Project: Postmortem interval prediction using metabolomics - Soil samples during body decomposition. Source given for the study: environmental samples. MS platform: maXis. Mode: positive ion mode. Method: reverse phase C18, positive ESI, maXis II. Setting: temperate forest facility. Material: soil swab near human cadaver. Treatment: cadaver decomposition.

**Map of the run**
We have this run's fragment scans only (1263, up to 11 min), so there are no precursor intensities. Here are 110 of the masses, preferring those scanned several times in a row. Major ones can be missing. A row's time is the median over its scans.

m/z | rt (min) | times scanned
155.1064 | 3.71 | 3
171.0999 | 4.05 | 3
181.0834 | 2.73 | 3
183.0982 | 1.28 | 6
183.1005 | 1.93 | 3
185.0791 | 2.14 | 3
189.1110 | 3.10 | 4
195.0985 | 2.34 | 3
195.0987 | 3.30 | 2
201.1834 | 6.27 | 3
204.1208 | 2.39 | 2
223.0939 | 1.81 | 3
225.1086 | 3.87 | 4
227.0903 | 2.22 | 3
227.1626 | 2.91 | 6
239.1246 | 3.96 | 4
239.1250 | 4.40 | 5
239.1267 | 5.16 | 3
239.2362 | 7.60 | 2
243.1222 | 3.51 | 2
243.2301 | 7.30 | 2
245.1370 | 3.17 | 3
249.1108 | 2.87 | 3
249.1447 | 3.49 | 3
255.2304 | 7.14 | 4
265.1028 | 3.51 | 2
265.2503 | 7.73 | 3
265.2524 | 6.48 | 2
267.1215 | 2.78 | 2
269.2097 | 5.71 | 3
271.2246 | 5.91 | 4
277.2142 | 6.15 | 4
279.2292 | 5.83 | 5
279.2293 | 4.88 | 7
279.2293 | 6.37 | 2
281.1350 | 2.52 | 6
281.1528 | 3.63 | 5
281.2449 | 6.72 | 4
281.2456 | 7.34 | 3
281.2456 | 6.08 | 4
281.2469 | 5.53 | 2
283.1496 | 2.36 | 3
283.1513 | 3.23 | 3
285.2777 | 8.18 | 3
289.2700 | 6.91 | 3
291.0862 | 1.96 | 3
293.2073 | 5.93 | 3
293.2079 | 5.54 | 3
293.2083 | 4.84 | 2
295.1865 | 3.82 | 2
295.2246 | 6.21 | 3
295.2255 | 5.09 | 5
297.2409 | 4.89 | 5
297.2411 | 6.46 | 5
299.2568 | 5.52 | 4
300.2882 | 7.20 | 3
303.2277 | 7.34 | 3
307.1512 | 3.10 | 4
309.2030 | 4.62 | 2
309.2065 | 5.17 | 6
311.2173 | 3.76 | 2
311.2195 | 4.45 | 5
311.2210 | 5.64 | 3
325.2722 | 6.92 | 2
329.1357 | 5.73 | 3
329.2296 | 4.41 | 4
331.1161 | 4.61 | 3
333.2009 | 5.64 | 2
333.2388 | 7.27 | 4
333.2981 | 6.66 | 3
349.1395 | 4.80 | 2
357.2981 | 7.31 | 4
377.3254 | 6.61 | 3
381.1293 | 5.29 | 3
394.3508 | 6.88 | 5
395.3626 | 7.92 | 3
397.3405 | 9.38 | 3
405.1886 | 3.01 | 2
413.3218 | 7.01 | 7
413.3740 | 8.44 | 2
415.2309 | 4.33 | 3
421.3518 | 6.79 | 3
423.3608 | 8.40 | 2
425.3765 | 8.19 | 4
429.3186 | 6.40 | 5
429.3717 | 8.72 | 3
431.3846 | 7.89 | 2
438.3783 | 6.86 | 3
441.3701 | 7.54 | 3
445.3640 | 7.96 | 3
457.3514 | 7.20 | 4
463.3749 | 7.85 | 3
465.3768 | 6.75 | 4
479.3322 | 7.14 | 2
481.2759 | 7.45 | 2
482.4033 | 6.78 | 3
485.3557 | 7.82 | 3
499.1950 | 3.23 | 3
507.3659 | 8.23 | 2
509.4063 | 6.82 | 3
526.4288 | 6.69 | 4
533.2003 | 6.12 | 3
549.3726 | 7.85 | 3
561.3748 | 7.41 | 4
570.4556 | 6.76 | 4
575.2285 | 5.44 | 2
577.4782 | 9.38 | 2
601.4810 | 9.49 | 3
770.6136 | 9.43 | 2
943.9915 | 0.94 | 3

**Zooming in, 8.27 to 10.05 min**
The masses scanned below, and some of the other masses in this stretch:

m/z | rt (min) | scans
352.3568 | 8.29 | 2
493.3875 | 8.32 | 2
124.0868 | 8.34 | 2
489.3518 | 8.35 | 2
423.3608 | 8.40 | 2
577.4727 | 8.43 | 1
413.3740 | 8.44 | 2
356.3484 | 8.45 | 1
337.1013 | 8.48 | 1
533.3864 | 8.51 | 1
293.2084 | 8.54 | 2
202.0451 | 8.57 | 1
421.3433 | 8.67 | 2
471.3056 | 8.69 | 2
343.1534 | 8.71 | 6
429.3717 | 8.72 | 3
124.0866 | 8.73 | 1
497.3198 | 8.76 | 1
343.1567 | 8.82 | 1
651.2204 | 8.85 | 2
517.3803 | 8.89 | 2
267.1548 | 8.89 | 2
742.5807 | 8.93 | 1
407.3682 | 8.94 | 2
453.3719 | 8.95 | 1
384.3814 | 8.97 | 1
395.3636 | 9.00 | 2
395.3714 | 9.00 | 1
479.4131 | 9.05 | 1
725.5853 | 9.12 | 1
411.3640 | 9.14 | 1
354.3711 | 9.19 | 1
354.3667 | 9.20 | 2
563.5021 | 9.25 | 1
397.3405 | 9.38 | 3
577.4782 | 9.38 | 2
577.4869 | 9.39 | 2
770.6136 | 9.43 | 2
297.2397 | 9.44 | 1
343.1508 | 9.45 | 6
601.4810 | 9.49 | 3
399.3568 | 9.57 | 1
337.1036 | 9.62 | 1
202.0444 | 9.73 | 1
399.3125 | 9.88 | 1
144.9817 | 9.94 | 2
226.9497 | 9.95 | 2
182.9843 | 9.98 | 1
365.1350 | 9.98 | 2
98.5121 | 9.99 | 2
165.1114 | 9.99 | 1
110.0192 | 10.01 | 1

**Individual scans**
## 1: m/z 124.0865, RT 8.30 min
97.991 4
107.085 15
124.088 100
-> Tentative composition C6H10N3+. May be an in-source fragment.

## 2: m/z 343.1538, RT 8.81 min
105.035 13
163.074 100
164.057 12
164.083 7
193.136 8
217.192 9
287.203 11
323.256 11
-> Likely Di(propylene glycol) dibenzoate, CC(COCC(C)OC(=O)c1ccccc1)OC(=O)c1ccccc1 (C20H22O5, [M+H]+). (p = 0.82).
Candidates for C20H22O5 [M+H]+, with the chance of each: Di(propylene glycol) dibenzoate, CC(COCC(C)OC(=O)c1ccccc1)OC(=O)c1ccccc1: 82% | 2-(2-benzoyloxypropoxy)propyl benzoate, CC(COC(=O)c1ccccc1)OCC(C)OC(=O)c1ccccc1: 6% | not listed: 12%
Peaks: 163.074 C10H11O2+ (*CC(C)OC(=O)c1ccccc1)

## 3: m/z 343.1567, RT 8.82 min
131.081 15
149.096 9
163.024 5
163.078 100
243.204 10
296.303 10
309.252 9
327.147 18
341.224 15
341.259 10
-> Tentative composition C20H23O5+. A better scan would help confirm this. Much of the strong signal is not assigned to this ion.

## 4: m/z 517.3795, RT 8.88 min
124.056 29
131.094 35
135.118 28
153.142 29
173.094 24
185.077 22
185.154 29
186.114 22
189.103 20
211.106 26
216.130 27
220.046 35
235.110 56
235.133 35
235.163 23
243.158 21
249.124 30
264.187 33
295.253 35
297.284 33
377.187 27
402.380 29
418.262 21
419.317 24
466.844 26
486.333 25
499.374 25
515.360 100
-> Precursor loses H2O to 499.374. Low-mass fragments fit 135.118 C10H15+. Formula: undetermined. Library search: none.

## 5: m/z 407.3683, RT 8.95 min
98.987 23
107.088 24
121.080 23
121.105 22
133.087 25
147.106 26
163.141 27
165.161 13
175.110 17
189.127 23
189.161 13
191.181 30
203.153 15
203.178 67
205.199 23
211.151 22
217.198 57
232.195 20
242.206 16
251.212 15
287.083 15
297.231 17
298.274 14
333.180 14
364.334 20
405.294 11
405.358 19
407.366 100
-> Tentative composition C30H47+. A better scan would help confirm this. Much of the strong signal is not assigned to this ion.

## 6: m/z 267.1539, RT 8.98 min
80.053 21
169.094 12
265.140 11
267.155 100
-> Tentative composition C13H24NaO4+. A better scan would help confirm this.

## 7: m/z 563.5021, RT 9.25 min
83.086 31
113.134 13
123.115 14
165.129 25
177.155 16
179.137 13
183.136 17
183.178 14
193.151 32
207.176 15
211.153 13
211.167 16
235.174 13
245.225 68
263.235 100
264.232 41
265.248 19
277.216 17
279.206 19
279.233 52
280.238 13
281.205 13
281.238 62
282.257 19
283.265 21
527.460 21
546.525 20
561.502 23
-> Tentative composition C36H67O4+.

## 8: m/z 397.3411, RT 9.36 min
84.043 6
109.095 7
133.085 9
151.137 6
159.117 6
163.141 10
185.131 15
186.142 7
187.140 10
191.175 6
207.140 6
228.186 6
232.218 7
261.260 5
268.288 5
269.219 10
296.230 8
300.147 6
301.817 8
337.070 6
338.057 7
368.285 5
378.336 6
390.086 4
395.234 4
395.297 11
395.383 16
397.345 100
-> Tentative composition C28H45O+. A better scan would help confirm this.

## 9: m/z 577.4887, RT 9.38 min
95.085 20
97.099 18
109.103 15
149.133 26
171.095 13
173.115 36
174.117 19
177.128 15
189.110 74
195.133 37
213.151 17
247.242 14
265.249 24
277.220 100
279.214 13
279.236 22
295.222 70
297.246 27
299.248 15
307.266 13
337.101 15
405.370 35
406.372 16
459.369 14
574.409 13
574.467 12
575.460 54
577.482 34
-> Low-mass fragments fit 149.133 C11H17+. Formula: undetermined. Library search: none.

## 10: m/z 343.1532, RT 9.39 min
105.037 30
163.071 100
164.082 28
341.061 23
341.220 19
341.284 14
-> The ion is C20H23O5+. A better scan would help confirm this. Much of the strong signal is not assigned to this ion.

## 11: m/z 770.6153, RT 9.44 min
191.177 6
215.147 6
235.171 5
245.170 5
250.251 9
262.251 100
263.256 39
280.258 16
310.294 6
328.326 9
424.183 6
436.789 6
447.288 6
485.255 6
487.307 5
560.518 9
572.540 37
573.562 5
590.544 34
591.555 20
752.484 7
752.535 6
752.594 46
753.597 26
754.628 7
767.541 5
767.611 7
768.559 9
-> C44H84NO9+; most likely C44H83NO9 as [M+H]+. No structure assigned. (p = 0.88).
Peaks: 235.171 C15H23O2+ | 250.251 C17H32N+ | 262.251 C18H32N+ | 572.540 C38H70NO2+ | 573.562 C39H73O2+ | 591.555 C42H71O+ | 752.594 C44H82NO8+

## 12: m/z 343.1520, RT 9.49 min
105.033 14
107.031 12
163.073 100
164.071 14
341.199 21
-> Tentative composition C20H23O5+. A better scan would help confirm this. Much of the strong signal is not assigned to this ion.

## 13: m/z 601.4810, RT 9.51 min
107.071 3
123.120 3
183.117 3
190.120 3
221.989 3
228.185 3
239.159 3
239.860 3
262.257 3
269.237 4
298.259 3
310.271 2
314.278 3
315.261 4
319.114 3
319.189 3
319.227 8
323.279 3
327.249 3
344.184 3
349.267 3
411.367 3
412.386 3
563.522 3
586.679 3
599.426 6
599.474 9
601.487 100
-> Tentative composition C36H66NaO5+. This ion alone may not settle the call.

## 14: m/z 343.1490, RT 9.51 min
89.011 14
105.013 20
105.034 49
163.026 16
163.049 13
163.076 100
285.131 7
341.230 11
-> [M+H]+ of C20H22O5; best candidate, uncertain: Di(propylene glycol) dibenzoate, CC(COCC(C)OC(=O)c1ccccc1)OC(=O)c1ccccc1. A better scan would help confirm this. (p = 0.54).
Candidates for C20H22O5 [M+H]+, with the chance of each: Di(propylene glycol) dibenzoate, CC(COCC(C)OC(=O)c1ccccc1)OC(=O)c1ccccc1: 54% | 2-(2-benzoyloxypropoxy)propyl benzoate, CC(COC(=O)c1ccccc1)OCC(C)OC(=O)c1ccccc1: 9% | 3-(3-benzoyloxypropoxy)propyl benzoate, O=C(OCCCOCCCOC(=O)c1ccccc1)c1ccccc1: 8% | 2-(1-benzoyloxypropan-2-yloxy)propyl benzoate, CC(COC(=O)c1ccccc1)OC(C)COC(=O)c1ccccc1: 7% | not listed: 22%
Peaks: 105.034 C7H5O+ | 163.076 C10H11O2+

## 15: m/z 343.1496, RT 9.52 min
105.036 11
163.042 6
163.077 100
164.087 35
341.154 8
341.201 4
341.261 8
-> [M+H]+ of C20H22O5; probably Di(propylene glycol) dibenzoate, CC(COCC(C)OC(=O)c1ccccc1)OC(=O)c1ccccc1 or a near isomer. A better scan would help confirm this. (p = 0.72).
Candidates for C20H22O5 [M+H]+, with the chance of each: Di(propylene glycol) dibenzoate, CC(COCC(C)OC(=O)c1ccccc1)OC(=O)c1ccccc1: 40% | 2-(2-benzoyloxypropoxy)propyl benzoate, CC(COC(=O)c1ccccc1)OCC(C)OC(=O)c1ccccc1: 9% | 3-(3-benzoyloxypropoxy)propyl benzoate, O=C(OCCCOCCCOC(=O)c1ccccc1)c1ccccc1: 8% | 2-(1-benzoyloxypropan-2-yloxy)propyl benzoate, CC(COC(=O)c1ccccc1)OC(C)COC(=O)c1ccccc1: 7% | not listed: 36%
Peaks: 163.077 C10H11O2+

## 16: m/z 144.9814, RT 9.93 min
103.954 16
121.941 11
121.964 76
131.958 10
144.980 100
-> Tentative composition C2H7ClO3P+. Much of the strong signal is not assigned to this ion.

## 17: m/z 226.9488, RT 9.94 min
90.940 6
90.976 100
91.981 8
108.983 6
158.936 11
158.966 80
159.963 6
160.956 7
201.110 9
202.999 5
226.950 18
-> Likely salt cluster ion. (p = 0.80)

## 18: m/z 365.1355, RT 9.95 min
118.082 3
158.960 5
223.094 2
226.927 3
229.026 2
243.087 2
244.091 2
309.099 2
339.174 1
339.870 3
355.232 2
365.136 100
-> Tentative composition C20H22NaO5+. This ion alone may not settle the call.

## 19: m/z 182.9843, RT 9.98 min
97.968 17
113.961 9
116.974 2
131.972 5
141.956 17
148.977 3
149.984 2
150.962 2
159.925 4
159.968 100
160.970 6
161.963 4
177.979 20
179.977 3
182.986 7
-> Likely inorganic or metal-containing ion. (p = 0.80)

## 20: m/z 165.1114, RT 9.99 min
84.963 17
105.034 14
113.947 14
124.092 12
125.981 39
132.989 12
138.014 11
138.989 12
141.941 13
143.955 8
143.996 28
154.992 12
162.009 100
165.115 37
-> Tentative composition C8H13N4+. A better scan would help confirm this. Much of the strong signal is not assigned to this ion.

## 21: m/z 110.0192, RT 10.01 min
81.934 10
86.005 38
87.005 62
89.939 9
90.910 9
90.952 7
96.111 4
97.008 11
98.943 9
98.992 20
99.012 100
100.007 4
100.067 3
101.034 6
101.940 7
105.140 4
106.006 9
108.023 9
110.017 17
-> Likely inorganic or metal-containing ion. A better scan would help confirm this. (p = 0.80)

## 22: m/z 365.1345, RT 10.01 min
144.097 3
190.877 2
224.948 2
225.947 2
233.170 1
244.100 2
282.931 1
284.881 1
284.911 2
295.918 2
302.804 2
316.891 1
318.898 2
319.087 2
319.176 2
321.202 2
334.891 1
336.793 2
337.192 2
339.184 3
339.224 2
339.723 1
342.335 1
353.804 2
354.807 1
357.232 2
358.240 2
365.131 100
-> Tentative composition C20H22NaO5+. This ion alone may not settle the call.

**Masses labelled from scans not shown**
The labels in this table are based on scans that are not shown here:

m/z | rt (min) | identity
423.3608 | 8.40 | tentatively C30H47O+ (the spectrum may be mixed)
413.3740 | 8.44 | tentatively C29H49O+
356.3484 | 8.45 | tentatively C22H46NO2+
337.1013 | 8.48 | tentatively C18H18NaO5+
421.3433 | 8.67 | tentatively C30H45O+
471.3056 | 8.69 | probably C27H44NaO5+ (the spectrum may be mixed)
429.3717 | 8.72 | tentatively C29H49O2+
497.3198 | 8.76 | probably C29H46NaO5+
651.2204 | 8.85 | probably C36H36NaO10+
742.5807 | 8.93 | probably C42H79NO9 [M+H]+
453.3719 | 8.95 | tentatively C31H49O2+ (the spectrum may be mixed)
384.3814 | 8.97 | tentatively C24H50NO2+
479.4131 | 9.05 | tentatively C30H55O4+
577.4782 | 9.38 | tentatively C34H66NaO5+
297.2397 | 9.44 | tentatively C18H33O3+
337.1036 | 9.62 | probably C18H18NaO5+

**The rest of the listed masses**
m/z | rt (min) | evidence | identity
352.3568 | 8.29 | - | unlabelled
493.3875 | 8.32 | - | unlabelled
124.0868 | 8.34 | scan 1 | tentatively C6H10N3+
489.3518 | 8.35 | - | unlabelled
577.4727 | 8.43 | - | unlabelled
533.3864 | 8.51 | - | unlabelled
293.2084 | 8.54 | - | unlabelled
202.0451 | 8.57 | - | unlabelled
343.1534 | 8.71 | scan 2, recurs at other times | likely Di(propylene glycol) dibenzoate, C20H22O5 [M+H]+, usually a lab contaminant (perhaps background, or a peak's tail)
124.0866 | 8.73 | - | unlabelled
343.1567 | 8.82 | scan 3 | tentatively C20H23O5+ (the spectrum may be mixed)
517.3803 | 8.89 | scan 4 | unlabelled
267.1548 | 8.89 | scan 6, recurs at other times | tentatively C13H24NaO4+ (perhaps background, or a peak's tail)
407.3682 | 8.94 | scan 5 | tentatively C30H47+ (the spectrum may be mixed)
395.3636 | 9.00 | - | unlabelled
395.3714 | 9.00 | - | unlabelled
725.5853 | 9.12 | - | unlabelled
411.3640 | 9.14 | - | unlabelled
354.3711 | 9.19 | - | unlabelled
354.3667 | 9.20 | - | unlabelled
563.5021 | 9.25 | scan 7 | tentatively C36H67O4+
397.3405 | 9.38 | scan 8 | tentatively C28H45O+
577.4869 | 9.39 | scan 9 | unlabelled
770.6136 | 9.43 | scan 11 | probably C44H83NO9 [M+H]+
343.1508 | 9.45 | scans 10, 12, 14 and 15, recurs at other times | likely Di(propylene glycol) dibenzoate or an isomer, C20H22O5 [M+H]+, usually a lab contaminant (perhaps background, or a peak's tail)
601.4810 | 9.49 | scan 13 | tentatively C36H66NaO5+
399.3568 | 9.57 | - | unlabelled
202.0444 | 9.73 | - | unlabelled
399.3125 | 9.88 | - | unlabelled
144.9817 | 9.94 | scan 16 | tentatively C2H7ClO3P+ (the spectrum may be mixed)
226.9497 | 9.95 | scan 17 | probably a salt cluster ion
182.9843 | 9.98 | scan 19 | probably an inorganic or metal-containing ion
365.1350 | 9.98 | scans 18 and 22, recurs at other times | tentatively C20H22NaO5+ (perhaps background, or a peak's tail)
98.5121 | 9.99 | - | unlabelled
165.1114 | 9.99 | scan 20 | tentatively C8H13N4+ (the spectrum may be mixed)
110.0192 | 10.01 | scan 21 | probably an inorganic or metal-containing ion